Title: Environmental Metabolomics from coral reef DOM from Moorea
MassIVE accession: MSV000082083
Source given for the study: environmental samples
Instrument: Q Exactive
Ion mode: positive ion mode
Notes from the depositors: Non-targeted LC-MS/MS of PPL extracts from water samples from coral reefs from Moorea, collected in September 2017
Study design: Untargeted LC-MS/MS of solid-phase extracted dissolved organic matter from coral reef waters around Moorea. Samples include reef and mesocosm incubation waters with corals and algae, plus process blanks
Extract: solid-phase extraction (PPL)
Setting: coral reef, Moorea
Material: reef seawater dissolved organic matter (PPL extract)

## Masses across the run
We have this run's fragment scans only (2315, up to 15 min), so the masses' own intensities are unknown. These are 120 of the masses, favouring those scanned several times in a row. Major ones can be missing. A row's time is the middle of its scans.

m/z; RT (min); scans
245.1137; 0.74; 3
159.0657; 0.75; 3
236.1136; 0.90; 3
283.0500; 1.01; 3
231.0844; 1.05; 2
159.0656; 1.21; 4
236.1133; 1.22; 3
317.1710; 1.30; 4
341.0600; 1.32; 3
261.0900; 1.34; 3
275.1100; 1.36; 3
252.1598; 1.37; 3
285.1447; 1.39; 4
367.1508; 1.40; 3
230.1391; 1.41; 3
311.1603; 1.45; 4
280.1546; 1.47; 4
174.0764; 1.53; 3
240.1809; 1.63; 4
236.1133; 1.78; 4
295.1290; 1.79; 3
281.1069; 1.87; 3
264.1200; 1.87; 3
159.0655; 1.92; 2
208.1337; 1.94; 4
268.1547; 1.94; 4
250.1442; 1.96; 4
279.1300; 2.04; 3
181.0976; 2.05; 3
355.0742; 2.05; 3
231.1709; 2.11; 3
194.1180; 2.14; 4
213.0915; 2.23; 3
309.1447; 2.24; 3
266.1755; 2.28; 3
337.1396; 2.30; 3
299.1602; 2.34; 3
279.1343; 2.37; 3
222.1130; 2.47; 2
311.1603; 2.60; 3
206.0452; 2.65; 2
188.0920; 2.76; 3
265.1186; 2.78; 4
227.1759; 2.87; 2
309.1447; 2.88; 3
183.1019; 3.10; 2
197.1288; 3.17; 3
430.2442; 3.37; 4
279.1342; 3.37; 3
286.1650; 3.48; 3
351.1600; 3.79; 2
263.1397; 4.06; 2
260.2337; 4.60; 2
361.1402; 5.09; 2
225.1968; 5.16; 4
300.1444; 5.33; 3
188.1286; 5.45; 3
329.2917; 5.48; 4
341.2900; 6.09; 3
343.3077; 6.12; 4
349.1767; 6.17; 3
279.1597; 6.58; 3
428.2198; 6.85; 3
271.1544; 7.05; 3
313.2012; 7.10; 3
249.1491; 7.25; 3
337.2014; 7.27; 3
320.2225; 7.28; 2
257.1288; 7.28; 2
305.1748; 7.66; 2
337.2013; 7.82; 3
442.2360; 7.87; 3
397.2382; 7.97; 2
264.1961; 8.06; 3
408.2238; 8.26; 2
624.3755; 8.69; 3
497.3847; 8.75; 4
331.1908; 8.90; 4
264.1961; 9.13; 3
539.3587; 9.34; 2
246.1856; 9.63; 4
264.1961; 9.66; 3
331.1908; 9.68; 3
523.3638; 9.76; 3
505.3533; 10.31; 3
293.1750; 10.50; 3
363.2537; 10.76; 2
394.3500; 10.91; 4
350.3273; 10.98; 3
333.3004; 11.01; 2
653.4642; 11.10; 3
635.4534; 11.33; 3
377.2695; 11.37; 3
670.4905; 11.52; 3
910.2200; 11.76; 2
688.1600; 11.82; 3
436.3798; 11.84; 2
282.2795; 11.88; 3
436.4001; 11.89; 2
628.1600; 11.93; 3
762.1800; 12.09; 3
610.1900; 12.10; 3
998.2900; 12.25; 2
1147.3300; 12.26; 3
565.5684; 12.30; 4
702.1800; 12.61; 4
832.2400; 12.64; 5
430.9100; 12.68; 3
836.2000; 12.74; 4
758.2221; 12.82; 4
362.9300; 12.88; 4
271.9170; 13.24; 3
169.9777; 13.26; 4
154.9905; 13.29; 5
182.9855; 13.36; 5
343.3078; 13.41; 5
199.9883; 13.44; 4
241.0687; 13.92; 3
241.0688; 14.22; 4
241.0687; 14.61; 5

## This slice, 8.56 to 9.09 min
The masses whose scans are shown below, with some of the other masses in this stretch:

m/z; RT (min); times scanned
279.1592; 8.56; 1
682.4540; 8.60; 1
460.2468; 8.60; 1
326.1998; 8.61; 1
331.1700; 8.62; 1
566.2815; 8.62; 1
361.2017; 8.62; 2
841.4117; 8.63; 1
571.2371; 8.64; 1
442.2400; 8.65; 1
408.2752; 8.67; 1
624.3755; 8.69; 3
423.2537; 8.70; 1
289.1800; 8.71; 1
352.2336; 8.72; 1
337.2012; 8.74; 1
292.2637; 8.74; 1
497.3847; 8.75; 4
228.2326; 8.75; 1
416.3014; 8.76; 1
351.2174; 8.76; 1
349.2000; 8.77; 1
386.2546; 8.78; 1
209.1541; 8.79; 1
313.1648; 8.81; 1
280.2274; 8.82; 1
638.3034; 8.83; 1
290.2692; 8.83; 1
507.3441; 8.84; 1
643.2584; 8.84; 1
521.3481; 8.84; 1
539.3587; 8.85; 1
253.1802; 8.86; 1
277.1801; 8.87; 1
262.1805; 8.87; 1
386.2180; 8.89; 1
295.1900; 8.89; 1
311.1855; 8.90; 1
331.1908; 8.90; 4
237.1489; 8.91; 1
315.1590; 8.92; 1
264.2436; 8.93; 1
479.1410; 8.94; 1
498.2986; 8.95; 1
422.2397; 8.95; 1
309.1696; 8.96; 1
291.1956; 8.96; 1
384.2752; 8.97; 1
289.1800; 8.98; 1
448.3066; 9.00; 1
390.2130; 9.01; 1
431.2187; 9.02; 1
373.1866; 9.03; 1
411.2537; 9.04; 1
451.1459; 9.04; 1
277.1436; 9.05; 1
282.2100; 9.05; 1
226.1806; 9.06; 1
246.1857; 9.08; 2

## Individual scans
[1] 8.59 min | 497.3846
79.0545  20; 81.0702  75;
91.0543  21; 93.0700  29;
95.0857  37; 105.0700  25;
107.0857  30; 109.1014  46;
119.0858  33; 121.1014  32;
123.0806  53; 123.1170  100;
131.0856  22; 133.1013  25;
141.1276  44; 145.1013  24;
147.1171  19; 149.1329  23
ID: Best ion formula, uncertain: C29H53O6+. Estimated probability 0.82.
Fragment ions:
  149.1329 C11H17+
  147.1171 C11H15+
  145.1013 C11H13+
  141.1276 C9H17O+
  133.1013 C10H13+
  131.0856 C10H11+
  123.1170 C9H15+
  123.0806 C8H11O+
  121.1014 C9H13+
  119.0858 C9H11+
  109.1014 C8H13+
  107.0857 C8H11+
  105.0700 C8H9+
  95.0857 C7H11+
  93.0700 C7H9+
  91.0543 C7H7+
  81.0702 C6H9+
  79.0545 C6H7+

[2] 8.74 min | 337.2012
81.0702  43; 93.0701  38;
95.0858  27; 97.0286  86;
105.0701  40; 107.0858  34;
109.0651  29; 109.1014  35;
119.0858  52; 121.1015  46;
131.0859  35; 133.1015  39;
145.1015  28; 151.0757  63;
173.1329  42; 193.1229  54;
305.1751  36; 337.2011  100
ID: The ion is C19H29O5+. Estimated probability 0.91.
Fragment ions:
  337.2011 C19H29O5+ precursor
  305.1751 C18H25O4+ (loss of CH4O)
  193.1229 C12H17O2+
  173.1329 C13H17+
  151.0757 C9H11O2+
  145.1015 C11H13+
  133.1015 C10H13+
  131.0859 C10H11+
  121.1015 C9H13+
  119.0858 C9H11+
  109.1014 C8H13+
  109.0651 C7H9O+
  107.0858 C8H11+
  105.0701 C8H9+
  97.0286 C5H5O2+
  95.0858 C7H11+
  93.0701 C7H9+
  81.0702 C6H9+

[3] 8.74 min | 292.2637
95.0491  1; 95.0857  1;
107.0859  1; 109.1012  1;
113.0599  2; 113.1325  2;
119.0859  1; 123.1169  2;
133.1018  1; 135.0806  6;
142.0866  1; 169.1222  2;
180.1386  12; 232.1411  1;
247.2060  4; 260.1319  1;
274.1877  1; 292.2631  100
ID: C19H34NO+; most likely C19H33NO as [M+H]+. No structure assigned. Estimated probability 0.90. Class: Benzene and substituted derivatives.
Fragment ions:
  292.2631 C19H34NO+ precursor
  247.2060 C17H27O+ (loss of C2H7N)
  180.1386 C11H18NO+
  135.0806 C9H11O+
  133.1018 C10H13+
  123.1169 C9H15+
  119.0859 C9H11+
  113.1325 C8H17+
  109.1012 C8H13+
  107.0859 C8H11+
  95.0857 C7H11+
  95.0491 C6H7O+

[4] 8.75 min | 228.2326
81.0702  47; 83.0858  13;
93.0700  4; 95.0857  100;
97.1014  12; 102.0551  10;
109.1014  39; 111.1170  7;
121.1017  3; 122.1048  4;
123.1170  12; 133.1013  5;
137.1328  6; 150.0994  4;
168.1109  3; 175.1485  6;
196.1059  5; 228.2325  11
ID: The ion is C14H30NO+. Estimated probability 1.00.
Fragment ions:
  228.2325 C14H30NO+ precursor
  123.1170 C9H15+
  111.1170 C8H15+
  109.1014 C8H13+
  97.1014 C7H13+
  95.0857 C7H11+
  93.0700 C7H9+
  83.0858 C6H11+
  81.0702 C6H9+

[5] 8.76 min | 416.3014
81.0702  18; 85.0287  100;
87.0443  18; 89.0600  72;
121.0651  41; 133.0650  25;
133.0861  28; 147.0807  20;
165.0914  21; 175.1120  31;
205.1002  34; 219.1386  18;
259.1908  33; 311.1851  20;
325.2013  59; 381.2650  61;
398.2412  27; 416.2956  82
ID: Losses from the precursor: H2O + NH3 to 381.2650. Formula candidates: C22H42NO6+, score 0.53. Assuming C22H42NO6+: fragments: 381.2650 C22H37O5+, 259.1908 C14H27O4+, 219.1386 C14H19O2+, 175.1120 C12H15O+, 165.0914 C10H13O2+, 147.0807 C10H11O+, 133.0650 C9H9O+, 121.0651 C8H9O+, 87.0443 C4H7O2+, 85.0287 C4H5O2+, 81.0702 C6H9+. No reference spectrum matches.

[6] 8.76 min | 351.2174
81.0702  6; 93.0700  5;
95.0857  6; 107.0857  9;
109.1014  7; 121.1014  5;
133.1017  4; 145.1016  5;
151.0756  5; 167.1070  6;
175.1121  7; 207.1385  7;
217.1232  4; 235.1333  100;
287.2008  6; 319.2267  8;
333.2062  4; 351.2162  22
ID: The ion is C20H31O5+. Estimated probability 1.00.
Fragment ions:
  351.2162 C20H31O5+ precursor
  333.2062 C20H29O4+ (loss of H2O)
  287.2008 C19H27O2+ (loss of CH2O2 + H2O)
  235.1333 C14H19O3+
  217.1232 C14H17O2+
  207.1385 C13H19O2+
  175.1121 C12H15O+
  167.1070 C10H15O2+
  151.0756 C9H11O2+
  145.1016 C11H13+
  133.1017 C10H13+
  121.1014 C9H13+
  109.1014 C8H13+
  107.0857 C8H11+
  95.0857 C7H11+
  93.0700 C7H9+
  81.0702 C6H9+

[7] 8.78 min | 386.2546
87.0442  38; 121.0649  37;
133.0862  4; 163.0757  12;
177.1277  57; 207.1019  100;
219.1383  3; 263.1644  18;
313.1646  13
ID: Likely Cc1cc(CCC(=O)OCCOCCOCCO)cc(C(C)(C)C)c1O (C20H32O6, [M+NH4]+). Estimated probability 0.80. Class: Benzene and substituted derivatives.
Chance of each structure for C20H32O6 [M+NH4]+:
  Cc1cc(CCC(=O)OCCOCCOCCO)cc(C(C)(C)C)c1O, p=0.80
  something else, p=0.20
Fragment ions:
  313.1646 C16H25O6+ (*c1cc(CCC(=O)OCCOCCOCCO)cc(C)c1O)
  207.1019 C12H15O3+
  177.1277 C12H17O+ (*Cc1cc(C)c(O)c(C(C)(C)C)c1)
  163.0757 C10H11O2+
  121.0649 C8H9O+
  87.0442 C4H7O2+

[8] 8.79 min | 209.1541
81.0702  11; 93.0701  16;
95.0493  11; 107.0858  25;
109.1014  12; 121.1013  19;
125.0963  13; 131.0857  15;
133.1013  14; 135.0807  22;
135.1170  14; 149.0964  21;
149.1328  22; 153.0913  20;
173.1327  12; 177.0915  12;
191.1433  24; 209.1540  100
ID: The ion is C13H21O2+. Estimated probability 1.00.
Fragment ions:
  209.1540 C13H21O2+ precursor
  191.1433 C13H19O+ (loss of H2O)
  173.1327 C13H17+ (loss of 2 H2O)
  153.0913 C9H13O2+ (loss of C4H8)
  149.1328 C11H17+ (loss of C2H4O2)
  149.0964 C10H13O+ (loss of C3H8O)
  135.1170 C10H15+ (loss of C3H6O2)
  135.0807 C9H11O+ (loss of C4H10O)
  133.1013 C10H13+ (loss of C3H8O2)
  131.0857 C10H11+
  125.0963 C8H13O+ (loss of C5H8O)
  121.1013 C9H13+ (loss of C4H8O2)
  109.1014 C8H13+
  107.0858 C8H11+
  95.0493 C6H7O+
  93.0701 C7H9+
  81.0702 C6H9+

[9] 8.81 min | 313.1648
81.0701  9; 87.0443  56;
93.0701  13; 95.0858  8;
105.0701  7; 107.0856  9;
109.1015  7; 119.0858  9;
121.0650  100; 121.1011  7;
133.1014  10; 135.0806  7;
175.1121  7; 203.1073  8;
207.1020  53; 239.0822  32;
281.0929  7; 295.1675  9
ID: C16H25O6+; most likely C16H24O6 as [M+H]+. No structure assigned. Estimated probability 0.93.
Chance of each structure for C16H24O6 [M+H]+:
  COc1ccc(CCC(=O)OCCOCCOCCO)cc1 (in silico), p=0.13
  something else, p=0.87
Fragment ions:
  207.1020 C12H15O3+
  203.1073 C13H15O2+
  175.1121 C12H15O+
  135.0806 C9H11O+
  133.1014 C10H13+
  121.1011 C9H13+
  121.0650 C8H9O+
  119.0858 C9H11+
  109.1015 C8H13+
  107.0856 C8H11+
  105.0701 C8H9+
  95.0858 C7H11+
  93.0701 C7H9+
  87.0443 C4H7O2+
  81.0701 C6H9+

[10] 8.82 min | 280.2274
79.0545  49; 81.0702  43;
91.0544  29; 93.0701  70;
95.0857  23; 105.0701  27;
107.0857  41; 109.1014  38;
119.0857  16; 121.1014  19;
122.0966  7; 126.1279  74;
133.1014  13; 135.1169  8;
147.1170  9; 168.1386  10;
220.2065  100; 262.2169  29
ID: The ion is C17H30NO2+. Estimated probability 0.99.
Fragment ions:
  262.2169 C17H28NO+ (loss of H2O)
  220.2065 C15H26N+ (loss of C2H4O2)
  168.1386 C10H18NO+
  147.1170 C11H15+
  135.1169 C10H15+
  133.1014 C10H13+
  126.1279 C8H16N+
  122.0966 C8H12N+
  121.1014 C9H13+
  119.0857 C9H11+
  109.1014 C8H13+
  107.0857 C8H11+
  105.0701 C8H9+
  95.0857 C7H11+
  93.0701 C7H9+
  91.0544 C7H7+
  81.0702 C6H9+
  79.0545 C6H7+

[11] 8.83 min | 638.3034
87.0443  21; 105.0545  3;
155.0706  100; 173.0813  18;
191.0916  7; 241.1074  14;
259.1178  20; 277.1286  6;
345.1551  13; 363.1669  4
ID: Likely CC(O)CC(=O)OC(C)CC(=O)OC(C)CC(=O)OC(C)CC(=O)OC(C)CC(=O)OC(C)CC(=O)OC(C)CC(=O)O (C28H44O15, [M+NH4]+). Estimated probability 0.75.
Chance of each structure for C28H44O15 [M+NH4]+:
  CC(O)CC(=O)OC(C)CC(=O)OC(C)CC(=O)OC(C)CC(=O)OC(C)CC(=O)OC(C)CC(=O)OC(C)CC(=O)O, p=0.75
  something else, p=0.25
Fragment ions:
  345.1551 C16H25O8+
  277.1286 C12H21O7+
  259.1178 C12H19O6+
  241.1074 C12H17O5+
  191.0916 C8H15O5+
  173.0813 C8H13O4+
  155.0706 C8H11O3+
  87.0443 C4H7O2+

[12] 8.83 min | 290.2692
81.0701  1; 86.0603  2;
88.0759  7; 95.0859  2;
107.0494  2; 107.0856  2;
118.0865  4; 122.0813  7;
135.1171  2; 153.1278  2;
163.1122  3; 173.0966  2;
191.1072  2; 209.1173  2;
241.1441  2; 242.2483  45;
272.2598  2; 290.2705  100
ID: C16H36NO3+; most likely C16H35NO3 as [M+H]+. No structure assigned. Estimated probability 0.73.
Chance of each structure for C16H35NO3 [M+H]+:
  N,N-bis(2-hydroxyethyl)dodecan-1-amine oxide, CCCCCCCCCCCC[N+]([O-])(CCO)CCO, p=0.46
  something else, p=0.54
Fragment ions:
  290.2705 C16H36NO3+ precursor
  272.2598 C16H34NO2+ (loss of H2O)
  242.2483 C15H32NO+ (loss of CH4O2)
  153.1278 C10H17O+
  135.1171 C10H15+
  122.0813 C4H12NO3+
  118.0865 C5H12NO2+
  88.0759 C4H10NO+
  86.0603 C4H8NO+

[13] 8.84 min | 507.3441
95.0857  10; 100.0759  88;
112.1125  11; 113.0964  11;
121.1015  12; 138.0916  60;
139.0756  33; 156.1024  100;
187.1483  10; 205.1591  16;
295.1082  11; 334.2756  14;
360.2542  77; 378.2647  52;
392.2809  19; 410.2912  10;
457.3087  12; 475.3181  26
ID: Best ion formula, uncertain: C28H47N2O6+. Estimated probability 0.81.
Fragment ions:
  475.3181 C27H43N2O5+ (loss of CH4O)
  410.2912 C23H40NO5+ (loss of C5H7NO)
  392.2809 C23H38NO4+
  378.2647 C22H36NO4+
  360.2542 C22H34NO3+
  334.2756 C21H36NO2+
  205.1591 C14H21O+
  187.1483 C14H19+
  156.1024 C8H14NO2+
  139.0756 C8H11O2+
  138.0916 C8H12NO+
  121.1015 C9H13+
  113.0964 C7H13O+
  112.1125 C7H14N+
  100.0759 C5H10NO+
  95.0857 C7H11+

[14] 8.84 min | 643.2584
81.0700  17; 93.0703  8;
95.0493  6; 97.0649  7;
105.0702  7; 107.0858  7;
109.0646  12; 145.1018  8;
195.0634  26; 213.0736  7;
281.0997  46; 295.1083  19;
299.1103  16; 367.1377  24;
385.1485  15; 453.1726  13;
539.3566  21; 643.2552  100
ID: Comes out with scan 11, and the two masses fit one molecule, C28H44O15, as [M+NH4]+ there and [M+Na]+ here. The ion is then C28H44NaO15+.
Chance of each structure for C28H44O15 [M+Na]+:
  CC(O)CC(=O)OC(C)CC(=O)OC(C)CC(=O)OC(C)CC(=O)OC(C)CC(=O)OC(C)CC(=O)OC(C)CC(=O)O, p=0.53
  something else, p=0.47
Fragment ions:
  643.2552 C28H44NaO15+ precursor
  385.1485 C16H26NaO9+
  367.1377 C16H24NaO8+
  299.1103 C12H20NaO7+
  281.0997 C12H18NaO6+
  213.0736 C8H14NaO5+
  195.0634 C8H12NaO4+
  145.1018 C11H13+
  109.0646 C7H9O+
  107.0858 C8H11+
  105.0702 C8H9+
  97.0649 C6H9O+
  95.0493 C6H7O+
  93.0703 C7H9+
  81.0700 C6H9+

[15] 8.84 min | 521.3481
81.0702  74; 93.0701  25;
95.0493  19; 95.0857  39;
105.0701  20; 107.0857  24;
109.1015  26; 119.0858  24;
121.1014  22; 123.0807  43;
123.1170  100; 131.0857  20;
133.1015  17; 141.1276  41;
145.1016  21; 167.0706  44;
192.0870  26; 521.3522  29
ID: The ion is C30H49O7+. Estimated probability 1.00.
Fragment ions:
  521.3522 C30H49O7+ precursor
  167.0706 C9H11O3+
  145.1016 C11H13+
  141.1276 C9H17O+
  133.1015 C10H13+
  131.0857 C10H11+
  123.1170 C9H15+
  123.0807 C8H11O+
  121.1014 C9H13+
  119.0858 C9H11+
  109.1015 C8H13+
  107.0857 C8H11+
  105.0701 C8H9+
  95.0857 C7H11+
  95.0493 C6H7O+
  93.0701 C7H9+
  81.0702 C6H9+

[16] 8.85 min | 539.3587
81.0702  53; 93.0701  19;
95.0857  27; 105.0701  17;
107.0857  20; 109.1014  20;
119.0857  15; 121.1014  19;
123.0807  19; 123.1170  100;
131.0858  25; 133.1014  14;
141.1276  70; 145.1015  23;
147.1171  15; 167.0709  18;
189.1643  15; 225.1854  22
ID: C30H51O8+; most likely C30H50O8 as [M+H]+. No structure assigned. Estimated probability 0.81.
Fragment ions:
  225.1854 C14H25O2+
  189.1643 C14H21+
  167.0709 C9H11O3+
  147.1171 C11H15+
  145.1015 C11H13+
  141.1276 C9H17O+
  133.1014 C10H13+
  131.0858 C10H11+
  123.1170 C9H15+
  123.0807 C8H11O+
  121.1014 C9H13+
  119.0857 C9H11+
  109.1014 C8H13+
  107.0857 C8H11+
  105.0701 C8H9+
  95.0857 C7H11+
  93.0701 C7H9+
  81.0702 C6H9+

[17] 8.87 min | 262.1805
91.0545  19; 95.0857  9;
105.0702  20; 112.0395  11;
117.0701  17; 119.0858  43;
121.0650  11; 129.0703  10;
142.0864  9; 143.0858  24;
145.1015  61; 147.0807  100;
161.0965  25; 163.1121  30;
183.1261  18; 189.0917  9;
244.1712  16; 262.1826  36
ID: The ion is C16H24NO2+. Estimated probability 1.00.
Fragment ions:
  262.1826 C16H24NO2+ precursor
  189.0917 C12H13O2+ (loss of C4H11N)
  163.1121 C11H15O+ (loss of C5H9NO)
  161.0965 C11H13O+
  147.0807 C10H11O+
  145.1015 C11H13+
  143.0858 C11H11+
  142.0864 C7H12NO2+
  129.0703 C10H9+
  121.0650 C8H9O+
  119.0858 C9H11+
  117.0701 C9H9+
  112.0395 C5H6NO2+
  105.0702 C8H9+
  95.0857 C7H11+
  91.0545 C7H7+

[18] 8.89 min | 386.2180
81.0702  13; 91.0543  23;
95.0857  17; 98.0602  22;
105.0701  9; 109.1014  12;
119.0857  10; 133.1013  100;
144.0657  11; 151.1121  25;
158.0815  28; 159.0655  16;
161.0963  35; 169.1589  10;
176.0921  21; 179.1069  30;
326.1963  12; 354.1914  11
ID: The ion is C19H32NO7+. Estimated probability 1.00.
Fragment ions:
  354.1914 C18H28NO6+ (loss of CH4O)
  326.1963 C17H28NO5+ (loss of C2H4O2)
  179.1069 C11H15O2+
  176.0921 C7H14NO4+
  169.1589 C11H21O+
  161.0963 C11H13O+
  159.0655 C7H11O4+
  158.0815 C7H12NO3+
  151.1121 C10H15O+
  144.0657 C6H10NO3+
  133.1013 C10H13+
  119.0857 C9H11+
  109.1014 C8H13+
  105.0701 C8H9+
  98.0602 C5H8NO+
  95.0857 C7H11+
  91.0543 C7H7+
  81.0702 C6H9+

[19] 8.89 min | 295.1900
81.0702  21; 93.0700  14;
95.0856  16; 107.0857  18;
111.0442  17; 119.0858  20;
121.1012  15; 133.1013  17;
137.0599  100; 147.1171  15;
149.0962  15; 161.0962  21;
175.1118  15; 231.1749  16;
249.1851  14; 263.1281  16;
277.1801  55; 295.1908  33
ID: C17H27O4+; most likely C17H26O4 as [M+H]+. No structure assigned. Estimated probability 0.77.
Fragment ions:
  295.1908 C17H27O4+ precursor
  277.1801 C17H25O3+ (loss of H2O)
  249.1851 C16H25O2+ (loss of CH2O2)
  231.1749 C16H23O+ (loss of CH2O2 + H2O)
  175.1118 C12H15O+
  161.0962 C11H13O+
  149.0962 C10H13O+
  147.1171 C11H15+
  137.0599 C8H9O2+
  133.1013 C10H13+
  121.1012 C9H13+
  119.0858 C9H11+
  111.0442 C6H7O2+
  107.0857 C8H11+
  95.0856 C7H11+
  93.0700 C7H9+
  81.0702 C6H9+

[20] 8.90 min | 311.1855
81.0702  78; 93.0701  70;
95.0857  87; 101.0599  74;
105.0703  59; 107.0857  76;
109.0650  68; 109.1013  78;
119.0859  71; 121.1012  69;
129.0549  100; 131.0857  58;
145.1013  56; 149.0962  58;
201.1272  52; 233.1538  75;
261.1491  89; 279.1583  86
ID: C17H27O5+; most likely C17H26O5 as [M+H]+. No structure assigned. Estimated probability 0.75.
Fragment ions:
  261.1491 C16H21O3+
  233.1538 C15H21O2+ (loss of C2H6O3)
  201.1272 C14H17O+
  149.0962 C10H13O+
  145.1013 C11H13+
  131.0857 C10H11+
  129.0549 C6H9O3+
  121.1012 C9H13+
  119.0859 C9H11+
  109.1013 C8H13+
  109.0650 C7H9O+
  107.0857 C8H11+
  105.0703 C8H9+
  101.0599 C5H9O2+
  95.0857 C7H11+
  93.0701 C7H9+
  81.0702 C6H9+

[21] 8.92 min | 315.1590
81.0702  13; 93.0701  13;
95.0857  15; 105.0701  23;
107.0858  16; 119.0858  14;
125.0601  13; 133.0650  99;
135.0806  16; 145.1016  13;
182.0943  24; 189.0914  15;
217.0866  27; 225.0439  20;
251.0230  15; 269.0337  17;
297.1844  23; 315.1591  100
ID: Best ion formula, uncertain: C19H23O4+. Estimated probability 0.57.
Fragment ions:
  315.1591 C19H23O4+ precursor
  217.0866 C13H13O3+ (loss of C6H10O)
  189.0914 C12H13O2+
  182.0943 C10H14O3+•
  145.1016 C11H13+
  135.0806 C9H11O+
  133.0650 C9H9O+
  125.0601 C7H9O2+
  119.0858 C9H11+
  107.0858 C8H11+
  105.0701 C8H9+
  95.0857 C7H11+
  93.0701 C7H9+
  81.0702 C6H9+

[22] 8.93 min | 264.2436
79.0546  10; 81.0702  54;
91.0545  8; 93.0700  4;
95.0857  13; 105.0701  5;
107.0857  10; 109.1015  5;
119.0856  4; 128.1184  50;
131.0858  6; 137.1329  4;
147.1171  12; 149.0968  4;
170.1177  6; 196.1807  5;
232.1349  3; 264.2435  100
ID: By mass alone: 147.1171 C11H15+, 137.1329 C10H17+, 128.1184 C6H14N3+, 119.0856 C9H11+, 109.1015 C8H13+, 107.0857 C8H11+, 105.0701 C8H9+, 95.0857 C7H11+, 93.0700 C7H9+, 91.0545 C7H7+, 81.0702 C6H9+, 79.0546 C6H7+. Formula candidates: C16H30N3+, score 0.41. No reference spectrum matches. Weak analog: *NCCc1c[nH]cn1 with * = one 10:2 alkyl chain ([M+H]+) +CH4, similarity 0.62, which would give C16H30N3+.

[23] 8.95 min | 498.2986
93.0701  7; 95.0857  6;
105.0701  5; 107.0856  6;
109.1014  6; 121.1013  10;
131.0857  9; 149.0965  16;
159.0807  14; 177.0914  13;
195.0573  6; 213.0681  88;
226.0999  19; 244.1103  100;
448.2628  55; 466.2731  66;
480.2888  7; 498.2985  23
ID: Formula C26H44NO6P ([M+H]+), rings plus double bonds: 6. No structure assigned.
Fragment ions:
  498.2985 C26H45NO6P+ precursor
  480.2888 C26H43NO5P+ (loss of H2O)
  466.2731 C25H41NO5P+ (loss of CH4O)
  448.2628 C25H39NO4P+
  244.1103 C11H19NO3P+
  213.0681 C10H14O3P+
  177.0914 C11H13O2+
  159.0807 C11H11O+
  149.0965 C10H13O+
  131.0857 C10H11+
  121.1013 C9H13+
  109.1014 C8H13+
  107.0856 C8H11+
  105.0701 C8H9+
  95.0857 C7H11+
  93.0701 C7H9+

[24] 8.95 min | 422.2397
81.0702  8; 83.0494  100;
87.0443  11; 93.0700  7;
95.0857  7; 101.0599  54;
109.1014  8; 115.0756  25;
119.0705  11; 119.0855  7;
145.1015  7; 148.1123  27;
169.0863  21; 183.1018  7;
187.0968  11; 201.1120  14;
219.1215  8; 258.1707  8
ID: The ion is C19H36NO9+. This scan alone may not settle the call. Estimated probability 0.96.
Fragment ions:
  258.1707 C13H24NO4+
  201.1120 C10H17O4+
  187.0968 C9H15O4+
  183.1018 C10H15O3+
  169.0863 C9H13O3+
  145.1015 C11H13+
  119.0855 C9H11+
  119.0705 C5H11O3+
  115.0756 C6H11O2+
  109.1014 C8H13+
  101.0599 C5H9O2+
  95.0857 C7H11+
  93.0700 C7H9+
  87.0443 C4H7O2+
  83.0494 C5H7O+
  81.0702 C6H9+

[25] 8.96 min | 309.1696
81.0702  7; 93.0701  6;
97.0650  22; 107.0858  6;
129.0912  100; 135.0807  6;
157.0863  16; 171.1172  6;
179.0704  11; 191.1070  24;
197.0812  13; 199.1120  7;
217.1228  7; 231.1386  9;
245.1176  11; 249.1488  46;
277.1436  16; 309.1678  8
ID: The ion is C17H25O5+. Estimated probability 0.97.
Fragment ions:
  309.1678 C17H25O5+ precursor
  277.1436 C16H21O4+ (loss of CH4O)
  249.1488 C15H21O3+ (loss of C2H4O2)
  245.1176 C15H17O3+
  231.1386 C15H19O2+ (loss of C2H6O3)
  217.1228 C14H17O2+ (loss of C3H8O3)
  199.1120 C14H15O+
  197.0812 C10H13O4+
  191.1070 C12H15O2+
  179.0704 C10H11O3+
  171.1172 C13H15+
  157.0863 C8H13O3+
  135.0807 C9H11O+
  129.0912 C7H13O2+
  107.0858 C8H11+
  97.0650 C6H9O+
  93.0701 C7H9+
  81.0702 C6H9+

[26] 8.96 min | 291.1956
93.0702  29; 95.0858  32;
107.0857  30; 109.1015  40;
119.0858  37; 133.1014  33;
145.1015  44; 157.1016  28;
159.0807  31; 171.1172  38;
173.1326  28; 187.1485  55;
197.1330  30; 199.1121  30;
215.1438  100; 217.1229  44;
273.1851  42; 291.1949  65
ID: Level 3: related to the [M+H]+ ion of androstanedione, CC12CCC3C(CCC4CC(=O)CCC43C)C1CCC2=O, with +O -CH2 (+1.9793 Da). 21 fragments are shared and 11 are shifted. Likely C18H26O3, observed as [M+H]+. Treat the relationship as a lead only.
Fragment ions:
  291.1949 C18H27O3+ precursor
  273.1851 C18H25O2+ (loss of H2O)
  217.1229 C14H17O2+ (loss of C4H10O)
  215.1438 C15H19O+ (loss of C3H8O2)
  197.1330 C15H17+
  187.1485 C14H19+
  173.1326 C13H17+
  171.1172 C13H15+
  159.0807 C11H11O+
  157.1016 C12H13+
  145.1015 C11H13+
  133.1014 C10H13+
  119.0858 C9H11+
  109.1015 C8H13+
  107.0857 C8H11+
  95.0858 C7H11+
  93.0702 C7H9+

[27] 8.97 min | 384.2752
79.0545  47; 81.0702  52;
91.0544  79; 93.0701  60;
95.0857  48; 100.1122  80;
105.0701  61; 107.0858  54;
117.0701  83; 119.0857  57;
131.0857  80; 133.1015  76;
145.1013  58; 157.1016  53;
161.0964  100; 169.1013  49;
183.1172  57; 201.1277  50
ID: The ion is C21H38NO5+. Estimated probability 0.99.
Fragment ions:
  201.1277 C14H17O+
  183.1172 C14H15+
  169.1013 C13H13+
  161.0964 C11H13O+
  157.1016 C12H13+
  145.1013 C11H13+
  133.1015 C10H13+
  131.0857 C10H11+
  119.0857 C9H11+
  117.0701 C9H9+
  107.0858 C8H11+
  105.0701 C8H9+
  95.0857 C7H11+
  93.0701 C7H9+
  91.0544 C7H7+
  81.0702 C6H9+
  79.0545 C6H7+

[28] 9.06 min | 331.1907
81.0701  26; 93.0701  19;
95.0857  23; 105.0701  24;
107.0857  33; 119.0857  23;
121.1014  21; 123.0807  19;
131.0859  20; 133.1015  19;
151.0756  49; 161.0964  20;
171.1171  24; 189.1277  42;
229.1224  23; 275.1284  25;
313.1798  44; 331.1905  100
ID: The ion is C20H27O4+. Estimated probability 1.00.
Fragment ions:
  331.1905 C20H27O4+ precursor
  313.1798 C20H25O3+ (loss of H2O)
  275.1284 C16H19O4+ (loss of C4H8)
  229.1224 C15H17O2+
  189.1277 C13H17O+
  171.1171 C13H15+
  161.0964 C11H13O+
  151.0756 C9H11O2+
  133.1015 C10H13+
  131.0859 C10H11+
  123.0807 C8H11O+
  121.1014 C9H13+
  119.0857 C9H11+
  107.0857 C8H11+
  105.0701 C8H9+
  95.0857 C7H11+
  93.0701 C7H9+
  81.0701 C6H9+

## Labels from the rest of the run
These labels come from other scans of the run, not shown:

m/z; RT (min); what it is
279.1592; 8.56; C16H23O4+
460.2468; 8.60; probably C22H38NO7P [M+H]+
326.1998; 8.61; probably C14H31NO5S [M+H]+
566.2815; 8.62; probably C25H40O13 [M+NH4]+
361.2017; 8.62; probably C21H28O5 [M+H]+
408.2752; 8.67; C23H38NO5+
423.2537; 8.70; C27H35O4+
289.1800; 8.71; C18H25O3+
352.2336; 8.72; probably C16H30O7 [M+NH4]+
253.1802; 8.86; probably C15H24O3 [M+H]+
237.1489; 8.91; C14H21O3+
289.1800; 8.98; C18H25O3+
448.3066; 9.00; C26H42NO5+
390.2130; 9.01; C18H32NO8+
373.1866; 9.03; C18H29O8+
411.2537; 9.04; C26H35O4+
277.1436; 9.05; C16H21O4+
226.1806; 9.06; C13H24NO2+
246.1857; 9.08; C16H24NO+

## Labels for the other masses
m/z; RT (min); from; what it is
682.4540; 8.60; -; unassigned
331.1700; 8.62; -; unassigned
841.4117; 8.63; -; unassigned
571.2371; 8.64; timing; probably [M+Na]+ of the molecule that gives 566.2815 (C25H40O13)
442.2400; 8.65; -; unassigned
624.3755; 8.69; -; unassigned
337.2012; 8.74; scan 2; C19H29O5+
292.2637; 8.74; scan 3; probably C19H33NO [M+H]+
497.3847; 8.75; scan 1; tentatively C29H53O6+
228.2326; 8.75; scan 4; C14H30NO+
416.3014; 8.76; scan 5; unassigned
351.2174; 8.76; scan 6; C20H31O5+
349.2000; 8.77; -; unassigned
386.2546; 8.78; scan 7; likely Cc1cc(CCC(=O)OCCOCCOCCO)cc(C(C)(C)C)c1O, C20H32O6 [M+NH4]+, usually a lab contaminant
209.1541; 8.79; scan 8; C13H21O2+
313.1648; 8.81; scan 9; probably C16H24O6 [M+H]+
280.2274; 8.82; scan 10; C17H30NO2+
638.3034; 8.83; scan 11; likely CC(O)CC(=O)OC(C)CC(=O)OC(C)CC(=O)OC(C)CC(=O)OC(C)CC(=O)OC(C)CC(=O)OC(C)CC(=O)O, C28H44O15 [M+NH4]+, usually a lab contaminant
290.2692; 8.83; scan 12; probably C16H35NO3 [M+H]+
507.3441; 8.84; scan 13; tentatively C28H47N2O6+
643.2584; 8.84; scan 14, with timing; probably [M+Na]+ of the molecule that gives 638.3034 (C28H44O15), usually a lab contaminant
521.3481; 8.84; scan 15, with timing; probably [M+H-H2O]+ of the molecule that gives 539.3587 (C30H50O8)
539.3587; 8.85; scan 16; probably C30H50O8 [M+H]+
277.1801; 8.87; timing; probably [M+H-H2O]+ of the molecule that gives 295.1900 (C17H26O4)
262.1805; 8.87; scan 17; C16H24NO2+
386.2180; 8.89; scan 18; C19H32NO7+
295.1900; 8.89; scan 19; probably C17H26O4 [M+H]+
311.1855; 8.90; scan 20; probably C17H26O5 [M+H]+
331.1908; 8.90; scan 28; C20H27O4+
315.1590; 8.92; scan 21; tentatively C19H23O4+
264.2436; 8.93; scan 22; unassigned
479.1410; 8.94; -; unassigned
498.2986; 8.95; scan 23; probably C26H44NO6P [M+H]+
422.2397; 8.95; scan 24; probably C19H36NO9+
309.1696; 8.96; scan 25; C17H25O5+
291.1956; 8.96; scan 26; probably C18H26O3 [M+H]+
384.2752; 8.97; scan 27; C21H38NO5+
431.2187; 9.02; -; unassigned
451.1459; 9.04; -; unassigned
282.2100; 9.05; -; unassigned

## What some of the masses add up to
- At 8.62 min, 2 masses probably come from one molecule, C25H40O13: 566.2815 [M+NH4]+ and 571.2371 [M+Na]+.
- At 8.83 min, 2 masses probably come from one molecule, likely CC(O)CC(=O)OC(C)CC(=O)OC(C)CC(=O)OC(C)CC(=O)OC(C)CC(=O)OC(C)CC(=O)OC(C)CC(=O)O (C28H44O15), usually a lab contaminant: 638.3034 [M+NH4]+ and 643.2584 [M+Na]+.
- At 8.85 min, 2 masses probably come from one molecule, C30H50O8: 539.3587 [M+H]+ and 521.3481 [M+H-H2O]+.
- At 8.89 min, 2 masses probably come from one molecule, C17H26O4: 295.1900 [M+H]+ and 277.1801 [M+H-H2O]+.